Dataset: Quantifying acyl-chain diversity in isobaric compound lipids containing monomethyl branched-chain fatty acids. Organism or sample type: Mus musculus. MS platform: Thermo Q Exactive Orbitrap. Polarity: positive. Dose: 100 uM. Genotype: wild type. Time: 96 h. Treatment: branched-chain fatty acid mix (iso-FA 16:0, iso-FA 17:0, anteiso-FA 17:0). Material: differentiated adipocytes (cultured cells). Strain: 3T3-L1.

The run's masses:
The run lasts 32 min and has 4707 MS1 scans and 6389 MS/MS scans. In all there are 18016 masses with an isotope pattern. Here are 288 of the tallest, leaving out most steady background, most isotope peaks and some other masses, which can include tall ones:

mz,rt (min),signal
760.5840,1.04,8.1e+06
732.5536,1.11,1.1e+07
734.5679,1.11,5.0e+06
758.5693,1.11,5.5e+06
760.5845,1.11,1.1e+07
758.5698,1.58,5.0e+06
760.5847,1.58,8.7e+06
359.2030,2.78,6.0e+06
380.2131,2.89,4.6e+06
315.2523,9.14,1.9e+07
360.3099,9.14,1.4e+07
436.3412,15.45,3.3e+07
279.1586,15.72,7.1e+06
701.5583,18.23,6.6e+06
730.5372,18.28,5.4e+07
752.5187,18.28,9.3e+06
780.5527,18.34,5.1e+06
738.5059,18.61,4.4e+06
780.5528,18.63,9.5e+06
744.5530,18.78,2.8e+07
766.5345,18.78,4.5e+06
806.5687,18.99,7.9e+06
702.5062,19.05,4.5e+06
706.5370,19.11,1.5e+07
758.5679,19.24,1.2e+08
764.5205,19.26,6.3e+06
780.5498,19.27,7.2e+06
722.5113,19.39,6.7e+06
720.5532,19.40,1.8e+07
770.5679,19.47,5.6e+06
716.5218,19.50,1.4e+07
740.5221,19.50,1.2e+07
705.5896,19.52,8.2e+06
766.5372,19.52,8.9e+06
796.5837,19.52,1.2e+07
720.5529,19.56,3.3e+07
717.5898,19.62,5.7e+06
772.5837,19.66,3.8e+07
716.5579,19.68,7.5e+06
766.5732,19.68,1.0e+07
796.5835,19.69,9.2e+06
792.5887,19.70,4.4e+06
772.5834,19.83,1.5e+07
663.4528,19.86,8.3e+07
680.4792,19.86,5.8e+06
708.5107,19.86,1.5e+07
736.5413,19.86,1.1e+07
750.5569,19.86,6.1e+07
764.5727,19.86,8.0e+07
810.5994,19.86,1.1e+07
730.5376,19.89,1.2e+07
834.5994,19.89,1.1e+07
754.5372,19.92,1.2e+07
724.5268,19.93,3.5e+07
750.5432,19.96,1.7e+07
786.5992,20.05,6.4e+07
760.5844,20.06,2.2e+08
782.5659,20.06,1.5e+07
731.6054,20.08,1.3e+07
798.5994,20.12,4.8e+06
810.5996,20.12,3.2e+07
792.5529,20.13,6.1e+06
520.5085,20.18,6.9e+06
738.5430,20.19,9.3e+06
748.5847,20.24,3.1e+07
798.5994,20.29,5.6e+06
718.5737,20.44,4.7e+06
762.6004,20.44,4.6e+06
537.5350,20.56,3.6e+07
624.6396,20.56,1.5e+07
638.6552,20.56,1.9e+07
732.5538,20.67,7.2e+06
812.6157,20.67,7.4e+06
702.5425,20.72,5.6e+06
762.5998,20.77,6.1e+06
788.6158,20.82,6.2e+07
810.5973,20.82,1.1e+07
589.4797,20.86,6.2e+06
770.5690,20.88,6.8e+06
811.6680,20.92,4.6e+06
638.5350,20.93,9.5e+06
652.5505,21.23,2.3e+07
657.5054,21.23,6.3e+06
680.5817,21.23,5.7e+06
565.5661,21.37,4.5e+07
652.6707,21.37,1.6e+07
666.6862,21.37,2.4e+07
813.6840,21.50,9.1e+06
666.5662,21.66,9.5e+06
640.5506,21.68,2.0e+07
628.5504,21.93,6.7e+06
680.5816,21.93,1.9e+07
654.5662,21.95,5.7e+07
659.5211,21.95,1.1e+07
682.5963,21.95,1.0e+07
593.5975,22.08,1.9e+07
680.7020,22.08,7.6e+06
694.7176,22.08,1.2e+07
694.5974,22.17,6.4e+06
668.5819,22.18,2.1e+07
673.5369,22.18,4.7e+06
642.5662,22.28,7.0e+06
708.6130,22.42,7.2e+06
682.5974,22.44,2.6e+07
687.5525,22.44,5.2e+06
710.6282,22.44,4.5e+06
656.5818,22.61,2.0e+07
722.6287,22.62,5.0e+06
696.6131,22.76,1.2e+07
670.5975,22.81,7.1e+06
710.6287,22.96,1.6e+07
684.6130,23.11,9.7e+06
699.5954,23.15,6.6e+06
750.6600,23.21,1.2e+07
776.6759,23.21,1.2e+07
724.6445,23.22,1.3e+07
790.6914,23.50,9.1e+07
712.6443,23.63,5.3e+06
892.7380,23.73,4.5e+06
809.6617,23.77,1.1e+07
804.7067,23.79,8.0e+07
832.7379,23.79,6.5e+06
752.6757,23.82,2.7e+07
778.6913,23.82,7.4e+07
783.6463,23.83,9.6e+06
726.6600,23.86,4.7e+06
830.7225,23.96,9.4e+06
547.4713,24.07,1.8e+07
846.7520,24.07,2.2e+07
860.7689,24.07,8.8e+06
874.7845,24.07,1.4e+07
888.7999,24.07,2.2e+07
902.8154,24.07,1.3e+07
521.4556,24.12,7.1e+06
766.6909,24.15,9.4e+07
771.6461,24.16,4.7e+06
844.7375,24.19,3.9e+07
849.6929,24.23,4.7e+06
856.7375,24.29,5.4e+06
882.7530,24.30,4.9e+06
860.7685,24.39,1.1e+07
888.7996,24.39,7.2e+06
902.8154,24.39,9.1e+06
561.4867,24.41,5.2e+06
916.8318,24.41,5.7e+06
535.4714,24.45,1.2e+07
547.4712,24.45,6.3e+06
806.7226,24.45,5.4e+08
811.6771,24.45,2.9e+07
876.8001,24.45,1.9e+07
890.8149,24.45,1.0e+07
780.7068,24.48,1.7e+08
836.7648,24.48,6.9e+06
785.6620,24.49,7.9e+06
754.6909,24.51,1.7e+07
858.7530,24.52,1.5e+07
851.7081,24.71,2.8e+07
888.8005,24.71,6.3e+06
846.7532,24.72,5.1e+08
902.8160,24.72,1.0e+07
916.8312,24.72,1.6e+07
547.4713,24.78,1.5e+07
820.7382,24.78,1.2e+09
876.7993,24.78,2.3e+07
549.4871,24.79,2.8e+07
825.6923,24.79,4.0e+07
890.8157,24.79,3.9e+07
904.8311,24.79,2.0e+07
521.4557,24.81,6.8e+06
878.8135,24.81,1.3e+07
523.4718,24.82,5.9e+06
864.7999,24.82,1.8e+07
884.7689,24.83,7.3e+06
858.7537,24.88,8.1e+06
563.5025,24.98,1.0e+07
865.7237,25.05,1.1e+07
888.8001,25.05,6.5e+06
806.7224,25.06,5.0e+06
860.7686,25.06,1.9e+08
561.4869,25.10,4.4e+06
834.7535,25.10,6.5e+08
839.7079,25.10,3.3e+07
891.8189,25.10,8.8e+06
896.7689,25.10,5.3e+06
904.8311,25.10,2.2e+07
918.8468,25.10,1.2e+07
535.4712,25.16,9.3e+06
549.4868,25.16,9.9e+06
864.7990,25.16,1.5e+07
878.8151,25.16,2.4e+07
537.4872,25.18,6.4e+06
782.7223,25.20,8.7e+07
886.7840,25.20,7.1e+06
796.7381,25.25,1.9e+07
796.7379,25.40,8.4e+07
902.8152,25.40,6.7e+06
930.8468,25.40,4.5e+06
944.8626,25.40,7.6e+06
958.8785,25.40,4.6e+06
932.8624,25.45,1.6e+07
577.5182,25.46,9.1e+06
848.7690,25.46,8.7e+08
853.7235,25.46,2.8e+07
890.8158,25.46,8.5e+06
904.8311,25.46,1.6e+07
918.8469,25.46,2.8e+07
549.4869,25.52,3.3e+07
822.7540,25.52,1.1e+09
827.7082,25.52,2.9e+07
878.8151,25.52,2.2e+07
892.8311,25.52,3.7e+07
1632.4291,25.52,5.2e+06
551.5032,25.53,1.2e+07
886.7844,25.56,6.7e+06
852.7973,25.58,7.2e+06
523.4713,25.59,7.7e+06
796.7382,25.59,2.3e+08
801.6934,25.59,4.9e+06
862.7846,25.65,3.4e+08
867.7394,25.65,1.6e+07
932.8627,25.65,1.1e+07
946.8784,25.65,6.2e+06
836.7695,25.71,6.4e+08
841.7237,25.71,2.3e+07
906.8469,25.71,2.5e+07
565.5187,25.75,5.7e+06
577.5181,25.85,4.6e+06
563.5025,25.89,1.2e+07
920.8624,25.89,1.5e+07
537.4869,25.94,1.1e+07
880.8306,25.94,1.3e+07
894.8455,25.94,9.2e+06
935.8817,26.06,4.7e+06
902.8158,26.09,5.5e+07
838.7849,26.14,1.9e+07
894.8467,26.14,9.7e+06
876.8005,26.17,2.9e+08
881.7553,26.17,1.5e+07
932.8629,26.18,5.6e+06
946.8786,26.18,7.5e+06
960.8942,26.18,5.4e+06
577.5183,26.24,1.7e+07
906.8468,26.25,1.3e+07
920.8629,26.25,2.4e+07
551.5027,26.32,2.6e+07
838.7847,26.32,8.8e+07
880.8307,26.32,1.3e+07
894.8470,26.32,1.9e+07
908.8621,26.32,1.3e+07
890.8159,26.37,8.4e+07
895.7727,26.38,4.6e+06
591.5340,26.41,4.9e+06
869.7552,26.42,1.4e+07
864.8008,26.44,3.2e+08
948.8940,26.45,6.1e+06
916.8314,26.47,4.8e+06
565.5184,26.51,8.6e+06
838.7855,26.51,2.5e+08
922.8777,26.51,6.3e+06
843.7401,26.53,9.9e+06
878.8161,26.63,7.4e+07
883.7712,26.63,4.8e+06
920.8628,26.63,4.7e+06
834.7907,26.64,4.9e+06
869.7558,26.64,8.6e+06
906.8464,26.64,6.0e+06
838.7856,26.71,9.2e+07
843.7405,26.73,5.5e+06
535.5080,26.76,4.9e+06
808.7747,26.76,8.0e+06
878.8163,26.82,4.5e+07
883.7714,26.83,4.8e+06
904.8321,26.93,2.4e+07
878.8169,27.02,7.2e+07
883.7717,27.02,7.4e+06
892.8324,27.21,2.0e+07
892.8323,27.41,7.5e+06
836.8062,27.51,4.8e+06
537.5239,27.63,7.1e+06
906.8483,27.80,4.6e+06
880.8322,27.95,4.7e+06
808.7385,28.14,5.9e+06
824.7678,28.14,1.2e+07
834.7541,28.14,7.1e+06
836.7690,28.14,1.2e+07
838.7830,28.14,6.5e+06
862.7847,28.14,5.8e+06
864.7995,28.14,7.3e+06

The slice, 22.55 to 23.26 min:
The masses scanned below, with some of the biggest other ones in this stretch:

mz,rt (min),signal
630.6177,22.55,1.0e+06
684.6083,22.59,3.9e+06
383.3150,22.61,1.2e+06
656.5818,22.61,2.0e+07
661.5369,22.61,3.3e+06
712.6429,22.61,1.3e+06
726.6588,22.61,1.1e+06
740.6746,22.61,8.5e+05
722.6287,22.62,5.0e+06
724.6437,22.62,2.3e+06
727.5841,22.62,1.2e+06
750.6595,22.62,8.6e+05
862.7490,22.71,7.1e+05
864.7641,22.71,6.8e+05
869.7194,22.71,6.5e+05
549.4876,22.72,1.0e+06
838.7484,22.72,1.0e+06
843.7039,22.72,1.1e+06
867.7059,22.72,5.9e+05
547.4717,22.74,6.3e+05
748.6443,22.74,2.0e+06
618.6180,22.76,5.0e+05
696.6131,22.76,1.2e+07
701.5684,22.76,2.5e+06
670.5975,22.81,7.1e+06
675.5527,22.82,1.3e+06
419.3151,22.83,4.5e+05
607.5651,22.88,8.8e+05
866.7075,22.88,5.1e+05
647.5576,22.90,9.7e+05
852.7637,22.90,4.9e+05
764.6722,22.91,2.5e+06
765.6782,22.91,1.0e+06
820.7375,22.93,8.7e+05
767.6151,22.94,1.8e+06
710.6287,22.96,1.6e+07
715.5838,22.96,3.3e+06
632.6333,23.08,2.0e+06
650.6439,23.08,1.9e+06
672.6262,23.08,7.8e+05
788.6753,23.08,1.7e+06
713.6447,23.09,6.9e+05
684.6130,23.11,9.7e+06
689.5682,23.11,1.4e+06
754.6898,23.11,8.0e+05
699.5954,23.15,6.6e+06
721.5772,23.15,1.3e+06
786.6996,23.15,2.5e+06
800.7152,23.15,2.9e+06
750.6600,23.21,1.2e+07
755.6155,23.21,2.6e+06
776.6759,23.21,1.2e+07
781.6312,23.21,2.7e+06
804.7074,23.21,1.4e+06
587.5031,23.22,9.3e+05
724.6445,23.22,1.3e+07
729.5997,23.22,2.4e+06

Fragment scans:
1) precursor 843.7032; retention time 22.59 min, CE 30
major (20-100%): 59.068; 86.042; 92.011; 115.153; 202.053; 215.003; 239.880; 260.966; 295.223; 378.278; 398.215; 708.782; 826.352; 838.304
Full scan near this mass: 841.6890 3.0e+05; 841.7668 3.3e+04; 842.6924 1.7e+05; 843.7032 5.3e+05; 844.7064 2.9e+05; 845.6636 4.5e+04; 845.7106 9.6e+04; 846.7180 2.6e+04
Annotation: Composition C51H96NaO7+; not identified further. A better scan would help confirm this. Much of the strong signal is not assigned to this ion.

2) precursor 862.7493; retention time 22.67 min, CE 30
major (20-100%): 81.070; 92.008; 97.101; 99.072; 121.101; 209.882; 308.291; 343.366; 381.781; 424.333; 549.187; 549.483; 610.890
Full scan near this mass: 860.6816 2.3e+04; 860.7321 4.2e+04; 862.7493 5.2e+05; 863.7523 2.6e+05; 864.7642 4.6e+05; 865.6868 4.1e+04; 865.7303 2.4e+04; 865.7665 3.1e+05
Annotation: Composition C53H100NO7+; not identified further. A better scan would help confirm this. Much of the strong signal is not assigned to this ion.

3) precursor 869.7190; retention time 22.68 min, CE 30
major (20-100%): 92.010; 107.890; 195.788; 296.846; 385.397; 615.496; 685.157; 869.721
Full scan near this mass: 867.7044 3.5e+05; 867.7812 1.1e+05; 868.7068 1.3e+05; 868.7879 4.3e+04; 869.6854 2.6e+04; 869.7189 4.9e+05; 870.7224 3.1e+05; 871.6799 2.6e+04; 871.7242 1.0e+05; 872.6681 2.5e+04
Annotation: Tentative composition C53H98NaO7+. Another ion of the same compound would help confirm this.

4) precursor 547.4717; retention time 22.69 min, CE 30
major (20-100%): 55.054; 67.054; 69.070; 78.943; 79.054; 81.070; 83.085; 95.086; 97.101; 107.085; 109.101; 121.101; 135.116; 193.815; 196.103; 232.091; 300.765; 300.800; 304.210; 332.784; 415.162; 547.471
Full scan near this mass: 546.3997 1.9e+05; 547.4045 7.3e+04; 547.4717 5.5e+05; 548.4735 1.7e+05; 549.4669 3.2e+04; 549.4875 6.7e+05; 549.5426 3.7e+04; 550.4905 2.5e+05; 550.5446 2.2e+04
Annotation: C35H63O4+; most likely C35H64O5 as [M+H-H2O]+. No structure assigned. Likely class: Glycerolipids.
Assigned peaks: m/z 55.054 C4H7+; m/z 67.054 C5H7+; m/z 69.070 C5H9+; m/z 79.054 C6H7+; m/z 81.070 C6H9+; m/z 83.085 C6H11+; m/z 95.086 C7H11+; m/z 97.101 C7H13+; m/z 107.085 C8H11+; m/z 109.101 C8H13+; m/z 121.101 C9H13+; m/z 135.116 C10H15+; m/z 547.471 C35H63O4+ (precursor)

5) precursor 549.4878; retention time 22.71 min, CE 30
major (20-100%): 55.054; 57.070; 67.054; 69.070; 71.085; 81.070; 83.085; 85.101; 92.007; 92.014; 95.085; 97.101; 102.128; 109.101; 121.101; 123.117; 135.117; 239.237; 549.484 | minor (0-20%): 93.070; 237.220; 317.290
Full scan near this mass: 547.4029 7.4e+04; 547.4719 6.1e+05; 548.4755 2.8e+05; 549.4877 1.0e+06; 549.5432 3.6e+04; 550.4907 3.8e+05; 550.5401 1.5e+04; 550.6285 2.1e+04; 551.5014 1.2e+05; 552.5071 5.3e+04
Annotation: C35H65O4+; most likely C35H66O5 as [M+H-H2O]+. No structure assigned. Likely class: Glycerolipids.
Assigned peaks: m/z 55.054 C4H7+; m/z 57.070 C4H9+; m/z 67.054 C5H7+; m/z 69.070 C5H9+; m/z 71.085 C5H11+; m/z 81.070 C6H9+; m/z 83.085 C6H11+; m/z 85.101 C6H13+; m/z 93.070 C7H9+; m/z 95.085 C7H11+; m/z 97.101 C7H13+; m/z 109.101 C8H13+; m/z 121.101 C9H13+; m/z 123.117 C9H15+; m/z 135.117 C10H15+; m/z 237.220 C16H29O+; m/z 239.237 C16H31O+; m/z 549.484 C35H65O4+ (precursor)

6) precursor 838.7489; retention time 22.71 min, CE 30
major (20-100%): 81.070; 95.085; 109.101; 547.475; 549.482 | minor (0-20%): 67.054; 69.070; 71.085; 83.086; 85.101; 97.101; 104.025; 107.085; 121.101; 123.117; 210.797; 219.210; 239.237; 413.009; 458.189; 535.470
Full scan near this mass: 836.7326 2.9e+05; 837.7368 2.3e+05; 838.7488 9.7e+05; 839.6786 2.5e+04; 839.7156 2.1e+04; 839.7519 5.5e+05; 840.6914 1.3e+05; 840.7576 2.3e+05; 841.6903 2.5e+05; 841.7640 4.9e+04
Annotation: Composition C51H100NO7+; not identified further. Likely class: Glycerolipids.
Assigned peaks: m/z 67.054 C5H7+; m/z 69.070 C5H9+; m/z 71.085 C5H11+; m/z 81.070 C6H9+; m/z 83.086 C6H11+; m/z 85.101 C6H13+; m/z 95.085 C7H11+; m/z 97.101 C7H13+; m/z 107.085 C8H11+; m/z 109.101 C8H13+; m/z 121.101 C9H13+; m/z 123.117 C9H15+; m/z 219.210 C16H27+; m/z 239.237 C16H31O+; m/z 535.470 C34H63O4+

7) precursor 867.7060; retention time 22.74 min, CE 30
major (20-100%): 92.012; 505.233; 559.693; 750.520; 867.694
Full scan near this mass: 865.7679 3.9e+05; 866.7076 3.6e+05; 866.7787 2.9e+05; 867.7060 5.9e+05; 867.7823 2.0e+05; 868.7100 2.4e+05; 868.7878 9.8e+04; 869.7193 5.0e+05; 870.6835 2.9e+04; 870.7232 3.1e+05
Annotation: Tentative composition C53H96NaO7+. Another ion of the same compound would help confirm this.

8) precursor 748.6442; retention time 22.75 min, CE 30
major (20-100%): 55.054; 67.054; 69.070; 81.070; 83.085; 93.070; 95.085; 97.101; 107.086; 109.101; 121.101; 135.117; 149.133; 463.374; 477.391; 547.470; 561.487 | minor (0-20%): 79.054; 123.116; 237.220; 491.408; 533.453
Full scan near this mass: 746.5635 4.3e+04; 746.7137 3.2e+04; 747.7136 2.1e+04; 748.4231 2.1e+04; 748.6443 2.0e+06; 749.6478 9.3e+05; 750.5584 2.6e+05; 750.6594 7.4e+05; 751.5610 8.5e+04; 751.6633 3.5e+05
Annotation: Level 3: TG 43:3 | C46H82O6 | [M+NH4]+. Only the total of carbons and double bonds is known.
Assigned peaks: m/z 55.054 C4H7+; m/z 67.054 C5H7+; m/z 69.070 C5H9+; m/z 79.054 C6H7+; m/z 81.070 C6H9+; m/z 83.085 C6H11+; m/z 93.070 C7H9+; m/z 95.085 C7H11+; m/z 97.101 C7H13+; m/z 107.086 C8H11+; m/z 109.101 C8H13+; m/z 121.101 C9H13+; m/z 123.116 C9H15+; m/z 135.117 C10H15+; m/z 149.133 C11H17+; m/z 237.220 C16H29O+; m/z 491.408 C31H55O4+; m/z 547.470 C35H63O4+; m/z 561.487 C36H65O4+

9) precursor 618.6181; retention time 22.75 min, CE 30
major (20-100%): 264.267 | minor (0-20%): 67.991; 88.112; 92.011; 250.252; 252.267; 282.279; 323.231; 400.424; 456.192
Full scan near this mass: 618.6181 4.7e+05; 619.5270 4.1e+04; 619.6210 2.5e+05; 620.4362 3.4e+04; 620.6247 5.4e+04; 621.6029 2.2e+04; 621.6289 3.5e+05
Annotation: Cer 18:1;O2/23:0, C41H81NO3, [M+H-H2O]+; ceramide by its class-specific fragments.
Assigned peaks: m/z 88.112 C5H14N+; m/z 250.252 C17H32N+; m/z 252.267 C17H34N+; m/z 264.267 C18H34N+; m/z 282.279 C18H36NO+

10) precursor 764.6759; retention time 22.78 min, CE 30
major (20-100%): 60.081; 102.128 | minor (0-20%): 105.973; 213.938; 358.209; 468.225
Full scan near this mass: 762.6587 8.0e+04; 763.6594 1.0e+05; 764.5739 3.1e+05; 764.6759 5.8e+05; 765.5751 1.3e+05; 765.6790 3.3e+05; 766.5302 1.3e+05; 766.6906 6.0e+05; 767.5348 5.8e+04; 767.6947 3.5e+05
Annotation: Tentative composition C47H90NO6+.

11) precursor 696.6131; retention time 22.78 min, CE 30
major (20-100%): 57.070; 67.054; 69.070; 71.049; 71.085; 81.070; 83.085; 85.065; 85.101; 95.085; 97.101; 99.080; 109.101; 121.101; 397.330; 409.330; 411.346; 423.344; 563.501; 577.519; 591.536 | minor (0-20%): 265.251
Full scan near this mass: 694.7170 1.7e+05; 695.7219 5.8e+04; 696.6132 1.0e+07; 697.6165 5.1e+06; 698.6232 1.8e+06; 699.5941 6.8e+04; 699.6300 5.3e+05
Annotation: Composition C42H82NO6+; not identified further. Likely class: Glycerolipids.
Assigned peaks: m/z 57.070 C4H9+; m/z 67.054 C5H7+; m/z 69.070 C5H9+; m/z 71.049 C4H7O+; m/z 71.085 C5H11+; m/z 81.070 C6H9+; m/z 83.085 C6H11+; m/z 85.065 C5H9O+; m/z 85.101 C6H13+; m/z 95.085 C7H11+; m/z 97.101 C7H13+; m/z 99.080 C6H11O+; m/z 109.101 C8H13+; m/z 121.101 C9H13+; m/z 265.251 C18H33O+; m/z 397.330 C24H45O4+; m/z 409.330 C25H45O4+; m/z 411.346 C25H47O4+; m/z 563.501 C36H67O4+; m/z 577.519 C37H69O4+; m/z 591.536 C41H69NO+•

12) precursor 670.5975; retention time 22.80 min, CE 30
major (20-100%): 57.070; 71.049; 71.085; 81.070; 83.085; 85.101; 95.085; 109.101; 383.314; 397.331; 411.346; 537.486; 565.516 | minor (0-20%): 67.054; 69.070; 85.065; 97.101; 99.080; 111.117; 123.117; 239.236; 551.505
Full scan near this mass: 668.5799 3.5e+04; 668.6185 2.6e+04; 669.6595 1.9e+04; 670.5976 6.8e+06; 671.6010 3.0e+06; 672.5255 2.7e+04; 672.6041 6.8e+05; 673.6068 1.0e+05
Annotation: Lipid: TG 37:0 (C40H76O6, [M+NH4]+).
Assigned peaks: m/z 57.070 C4H9+; m/z 67.054 C5H7+; m/z 69.070 C5H9+; m/z 71.049 C4H7O+; m/z 71.085 C5H11+; m/z 81.070 C6H9+; m/z 83.085 C6H11+; m/z 85.065 C5H9O+; m/z 85.101 C6H13+; m/z 95.085 C7H11+; m/z 97.101 C7H13+; m/z 99.080 C6H11O+; m/z 109.101 C8H13+; m/z 111.117 C8H15+; m/z 123.117 C9H15+; m/z 239.236 C16H31O+; m/z 383.314 C23H43O4+; m/z 397.331 C24H45O4+; m/z 411.346 C25H47O4+; m/z 537.486 C34H65O4+; m/z 565.516 C36H69O4+

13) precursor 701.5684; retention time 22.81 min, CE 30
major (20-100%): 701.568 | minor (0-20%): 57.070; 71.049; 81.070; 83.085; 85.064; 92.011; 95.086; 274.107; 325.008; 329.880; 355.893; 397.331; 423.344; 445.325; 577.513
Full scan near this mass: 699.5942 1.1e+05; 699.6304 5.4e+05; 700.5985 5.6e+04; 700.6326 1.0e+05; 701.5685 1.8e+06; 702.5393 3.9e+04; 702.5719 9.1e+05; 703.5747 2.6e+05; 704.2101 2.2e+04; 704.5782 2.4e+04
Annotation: Tentative composition C42H78NaO6+.
Assigned peaks: m/z 57.070 C4H9+; m/z 71.049 C4H7O+; m/z 81.070 C6H9+; m/z 83.085 C6H11+; m/z 85.064 C5H9O+; m/z 95.086 C7H11+; m/z 397.331 C24H45O4+; m/z 423.344 C24H48NaO4+; m/z 701.568 C42H78NaO6+ (precursor)

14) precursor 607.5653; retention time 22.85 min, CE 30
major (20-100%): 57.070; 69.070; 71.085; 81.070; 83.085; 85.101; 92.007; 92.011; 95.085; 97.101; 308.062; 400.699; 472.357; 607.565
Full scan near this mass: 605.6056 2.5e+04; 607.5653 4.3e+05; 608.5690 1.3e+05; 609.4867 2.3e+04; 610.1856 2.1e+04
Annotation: C39H75O4+; most likely C39H76O5 as [M+H-H2O]+. No structure assigned. Likely class: Glycerolipids.
Assigned peaks: m/z 57.070 C4H9+; m/z 69.070 C5H9+; m/z 71.085 C5H11+; m/z 81.070 C6H9+; m/z 83.085 C6H11+; m/z 85.101 C6H13+; m/z 95.085 C7H11+; m/z 97.101 C7H13+; m/z 607.565 C39H75O4+ (precursor)

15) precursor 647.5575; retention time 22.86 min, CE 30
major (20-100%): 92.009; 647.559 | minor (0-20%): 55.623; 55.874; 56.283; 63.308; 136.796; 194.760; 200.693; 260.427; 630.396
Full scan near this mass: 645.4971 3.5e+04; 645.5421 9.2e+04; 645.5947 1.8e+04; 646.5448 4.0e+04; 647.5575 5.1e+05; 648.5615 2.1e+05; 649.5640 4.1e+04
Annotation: Composition C39H76NaO5+; not identified further. Another ion of the same compound would help confirm this.

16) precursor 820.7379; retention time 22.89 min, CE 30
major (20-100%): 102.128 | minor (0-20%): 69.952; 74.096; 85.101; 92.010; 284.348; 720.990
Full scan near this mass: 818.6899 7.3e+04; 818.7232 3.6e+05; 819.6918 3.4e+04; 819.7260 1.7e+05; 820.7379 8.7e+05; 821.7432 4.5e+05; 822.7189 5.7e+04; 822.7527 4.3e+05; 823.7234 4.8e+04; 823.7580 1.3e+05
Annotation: Tentative composition C51H98NO6+.
Assigned peaks: m/z 85.101 C6H13+

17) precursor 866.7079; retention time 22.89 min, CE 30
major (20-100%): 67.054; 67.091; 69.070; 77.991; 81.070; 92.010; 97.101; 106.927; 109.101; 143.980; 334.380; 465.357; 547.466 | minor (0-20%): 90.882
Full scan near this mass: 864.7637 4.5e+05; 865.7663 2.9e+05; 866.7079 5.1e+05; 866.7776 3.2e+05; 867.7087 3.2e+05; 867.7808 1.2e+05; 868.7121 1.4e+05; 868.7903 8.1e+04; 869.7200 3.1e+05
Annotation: Low-mass fragments fit 109.101 C8H13+, 97.101 C7H13+, 81.070 C6H9+, 69.070 C5H9+, 67.054 C5H7+. No formula scored well. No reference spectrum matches.

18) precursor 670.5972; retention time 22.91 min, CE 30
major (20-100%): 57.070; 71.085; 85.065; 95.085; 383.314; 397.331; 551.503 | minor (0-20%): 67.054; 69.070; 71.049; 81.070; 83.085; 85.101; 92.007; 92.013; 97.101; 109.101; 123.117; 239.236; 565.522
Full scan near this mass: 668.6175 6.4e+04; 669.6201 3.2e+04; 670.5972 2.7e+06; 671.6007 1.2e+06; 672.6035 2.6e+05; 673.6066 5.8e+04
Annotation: C40H80NO6+; most likely C40H76O6 as [M+NH4]+. No structure assigned. Likely class: Glycerolipids.
Assigned peaks: m/z 57.070 C4H9+; m/z 67.054 C5H7+; m/z 69.070 C5H9+; m/z 71.049 C4H7O+; m/z 71.085 C5H11+; m/z 81.070 C6H9+; m/z 83.085 C6H11+; m/z 85.065 C5H9O+; m/z 85.101 C6H13+; m/z 95.085 C7H11+; m/z 97.101 C7H13+; m/z 109.101 C8H13+; m/z 123.117 C9H15+; m/z 239.236 C16H31O+; m/z 383.314 C23H43O4+; m/z 397.331 C24H45O4+; m/z 551.503 C35H67O4+

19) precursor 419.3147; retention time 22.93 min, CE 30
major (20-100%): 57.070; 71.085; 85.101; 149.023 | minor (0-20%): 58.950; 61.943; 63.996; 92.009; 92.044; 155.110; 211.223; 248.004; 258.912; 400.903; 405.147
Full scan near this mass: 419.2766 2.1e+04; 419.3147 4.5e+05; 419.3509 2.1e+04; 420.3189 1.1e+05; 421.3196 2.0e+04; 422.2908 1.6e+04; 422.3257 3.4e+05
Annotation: Tentative composition C26H43O4+. Another ion of the same compound would help confirm this.
Assigned peaks: m/z 57.070 C4H9+; m/z 71.085 C5H11+; m/z 85.101 C6H13+; m/z 149.023 C8H5O3+

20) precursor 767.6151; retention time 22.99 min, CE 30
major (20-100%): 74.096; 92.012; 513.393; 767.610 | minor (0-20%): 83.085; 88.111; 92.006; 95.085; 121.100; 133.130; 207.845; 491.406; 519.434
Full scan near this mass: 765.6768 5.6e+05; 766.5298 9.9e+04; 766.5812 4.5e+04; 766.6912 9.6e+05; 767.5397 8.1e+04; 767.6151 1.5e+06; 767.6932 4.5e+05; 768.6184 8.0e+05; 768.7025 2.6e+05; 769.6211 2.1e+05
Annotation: Low-mass fragments fit 95.085 C7H11+, 83.085 C6H11+, 74.096 C4H12N+. No formula scored well. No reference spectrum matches.

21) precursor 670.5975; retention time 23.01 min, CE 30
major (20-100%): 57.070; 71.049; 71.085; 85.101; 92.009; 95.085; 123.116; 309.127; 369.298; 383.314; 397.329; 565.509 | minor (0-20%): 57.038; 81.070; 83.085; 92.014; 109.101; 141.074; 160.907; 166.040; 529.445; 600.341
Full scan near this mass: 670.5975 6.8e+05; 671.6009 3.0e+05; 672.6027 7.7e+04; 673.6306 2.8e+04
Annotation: Tentative composition C40H80NO6+.
Assigned peaks: m/z 57.070 C4H9+; m/z 71.049 C4H7O+; m/z 71.085 C5H11+; m/z 81.070 C6H9+; m/z 83.085 C6H11+; m/z 85.101 C6H13+; m/z 95.085 C7H11+; m/z 109.101 C8H13+; m/z 123.116 C9H15+; m/z 383.314 C23H43O4+; m/z 397.329 C24H45O4+; m/z 529.445 C31H61O6+

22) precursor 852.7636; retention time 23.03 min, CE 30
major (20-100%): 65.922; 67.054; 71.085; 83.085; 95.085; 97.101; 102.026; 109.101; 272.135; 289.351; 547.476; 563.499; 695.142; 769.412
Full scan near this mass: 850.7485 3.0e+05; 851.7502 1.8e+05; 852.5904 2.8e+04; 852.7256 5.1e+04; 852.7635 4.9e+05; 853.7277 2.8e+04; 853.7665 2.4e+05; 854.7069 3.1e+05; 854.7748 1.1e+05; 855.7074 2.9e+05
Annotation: Tentative composition C52H102NO7+. A better scan would help confirm this.

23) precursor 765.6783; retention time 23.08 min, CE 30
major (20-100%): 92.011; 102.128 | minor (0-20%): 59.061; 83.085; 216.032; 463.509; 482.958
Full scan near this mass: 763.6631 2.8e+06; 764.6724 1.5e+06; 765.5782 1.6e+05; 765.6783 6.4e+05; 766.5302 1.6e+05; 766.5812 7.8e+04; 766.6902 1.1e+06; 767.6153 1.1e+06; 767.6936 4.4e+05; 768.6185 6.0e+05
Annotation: Low-mass fragments fit 102.128 C6H16N+, 83.085 C6H11+, 59.061 C2H7N2+. No formula scored well. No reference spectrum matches.

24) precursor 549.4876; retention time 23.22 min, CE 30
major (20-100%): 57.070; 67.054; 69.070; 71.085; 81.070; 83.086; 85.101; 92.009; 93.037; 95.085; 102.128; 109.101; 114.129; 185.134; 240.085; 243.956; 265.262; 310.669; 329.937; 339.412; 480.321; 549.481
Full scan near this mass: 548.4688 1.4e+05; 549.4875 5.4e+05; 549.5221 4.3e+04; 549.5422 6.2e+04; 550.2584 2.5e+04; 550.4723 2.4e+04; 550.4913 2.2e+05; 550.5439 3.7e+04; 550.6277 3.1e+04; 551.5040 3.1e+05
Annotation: Low-mass fragments fit 109.101 C8H13+, 102.128 C6H16N+, 95.085 C7H11+, 85.101 C6H13+, 83.086 C6H11+, 81.070 C6H9+, 71.085 C5H11+, 69.070 C5H9+, 67.054 C5H7+, 57.070 C4H9+. Tentative formulas, best first: C36H61N4+, score 0.16. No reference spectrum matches.

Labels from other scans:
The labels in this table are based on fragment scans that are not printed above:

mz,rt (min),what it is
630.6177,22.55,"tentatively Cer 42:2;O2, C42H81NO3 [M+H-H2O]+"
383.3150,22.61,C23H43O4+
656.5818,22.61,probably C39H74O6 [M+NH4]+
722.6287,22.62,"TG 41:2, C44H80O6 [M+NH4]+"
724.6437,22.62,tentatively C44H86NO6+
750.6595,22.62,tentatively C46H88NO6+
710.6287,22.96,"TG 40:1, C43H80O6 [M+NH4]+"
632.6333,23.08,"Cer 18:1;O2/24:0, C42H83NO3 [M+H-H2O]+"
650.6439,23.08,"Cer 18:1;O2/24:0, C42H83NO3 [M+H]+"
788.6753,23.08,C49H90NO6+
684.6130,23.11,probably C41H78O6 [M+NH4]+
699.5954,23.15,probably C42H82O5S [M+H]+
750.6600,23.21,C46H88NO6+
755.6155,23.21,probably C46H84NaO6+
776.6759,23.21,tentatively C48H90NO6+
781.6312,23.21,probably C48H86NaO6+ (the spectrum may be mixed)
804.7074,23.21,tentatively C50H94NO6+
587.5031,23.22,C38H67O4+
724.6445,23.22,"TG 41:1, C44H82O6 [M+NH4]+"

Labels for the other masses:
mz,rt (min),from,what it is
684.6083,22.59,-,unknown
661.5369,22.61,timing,probably [M+Na]+ of the molecule that gives 656.5818 (C39H74O6)
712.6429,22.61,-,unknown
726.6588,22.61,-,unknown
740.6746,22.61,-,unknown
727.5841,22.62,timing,probably [M+Na]+ of the molecule that gives 722.6287 (TG 41:2)
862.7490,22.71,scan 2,probably C53H100NO7+ (the spectrum may be mixed)
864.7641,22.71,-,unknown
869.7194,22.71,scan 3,tentatively C53H98NaO7+
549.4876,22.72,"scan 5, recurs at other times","probably C35H66O5 [M+H-H2O]+ (perhaps background, or a peak's tail)"
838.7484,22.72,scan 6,C51H100NO7+
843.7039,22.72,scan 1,probably C51H96NaO7+ (the spectrum may be mixed)
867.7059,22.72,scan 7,tentatively C53H96NaO7+
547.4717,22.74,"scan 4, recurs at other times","probably C35H64O5 [M+H-H2O]+ (perhaps background, or a peak's tail)"
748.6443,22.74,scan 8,"TG 43:3, C46H82O6 [M+NH4]+"
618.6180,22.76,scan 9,"Cer 18:1;O2/23:0, C41H81NO3 [M+H-H2O]+"
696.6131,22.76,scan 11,C42H82NO6+
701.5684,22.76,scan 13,tentatively C42H78NaO6+
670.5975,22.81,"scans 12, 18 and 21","TG 37:0, C40H76O6 [M+NH4]+"
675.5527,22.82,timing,probably [M+Na]+ of the molecule that gives 670.5975 (TG 37:0)
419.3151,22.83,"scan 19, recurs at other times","tentatively C26H43O4+ (perhaps background, or a peak's tail)"
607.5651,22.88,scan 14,probably C39H76O5 [M+H-H2O]+
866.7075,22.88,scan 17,unknown
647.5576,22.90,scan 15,probably C39H76NaO5+
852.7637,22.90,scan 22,tentatively C52H102NO7+
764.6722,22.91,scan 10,tentatively C47H90NO6+
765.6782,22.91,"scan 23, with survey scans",probably an isotope peak of 764.6722
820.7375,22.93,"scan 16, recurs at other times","tentatively C51H98NO6+ (perhaps background, or a peak's tail)"
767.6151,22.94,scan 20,unknown
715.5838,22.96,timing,probably [M+Na]+ of the molecule that gives 710.6287 (TG 40:1)
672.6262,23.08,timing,probably [M+Na]+ of the molecule that gives 650.6439 (Cer 18:1;O2/24:0)
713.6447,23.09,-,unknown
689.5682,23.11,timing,probably [M+Na]+ of the molecule that gives 684.6130 (C41H78O6)
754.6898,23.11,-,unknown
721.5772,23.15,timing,probably [M+Na]+ of the molecule that gives 699.5954 (C42H82O5S)
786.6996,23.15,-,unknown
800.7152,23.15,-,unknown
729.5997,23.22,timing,probably [M+Na]+ of the molecule that gives 724.6445 (TG 41:1)

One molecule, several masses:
- At 22.61 min, 2 masses probably come from one molecule, C39H74O6: 656.5818 [M+NH4]+ and 661.5369 [M+Na]+.
- At 22.62 min, 2 masses probably come from one molecule, TG 41:2 (C44H80O6): 722.6287 [M+NH4]+ and 727.5841 [M+Na]+.
- At 22.81 min, 2 masses probably come from one molecule, TG 37:0 (C40H76O6): 670.5975 [M+NH4]+ and 675.5527 [M+Na]+.
- At 22.96 min, 2 masses probably come from one molecule, TG 40:1 (C43H80O6): 710.6287 [M+NH4]+ and 715.5838 [M+Na]+.
- At 23.08 min, 2 masses probably come from one molecule, Cer 18:1;O2/24:0 (C42H83NO3): 650.6439 [M+H]+ and 672.6262 [M+Na]+.
- At 23.11 min, 2 masses probably come from one molecule, C41H78O6: 684.6130 [M+NH4]+ and 689.5682 [M+Na]+.
- At 23.15 min, 2 masses probably come from one molecule, C42H82O5S: 699.5954 [M+H]+ and 721.5772 [M+Na]+.
- At 23.22 min, 2 masses probably come from one molecule, TG 41:1 (C44H82O6): 724.6445 [M+NH4]+ and 729.5997 [M+Na]+.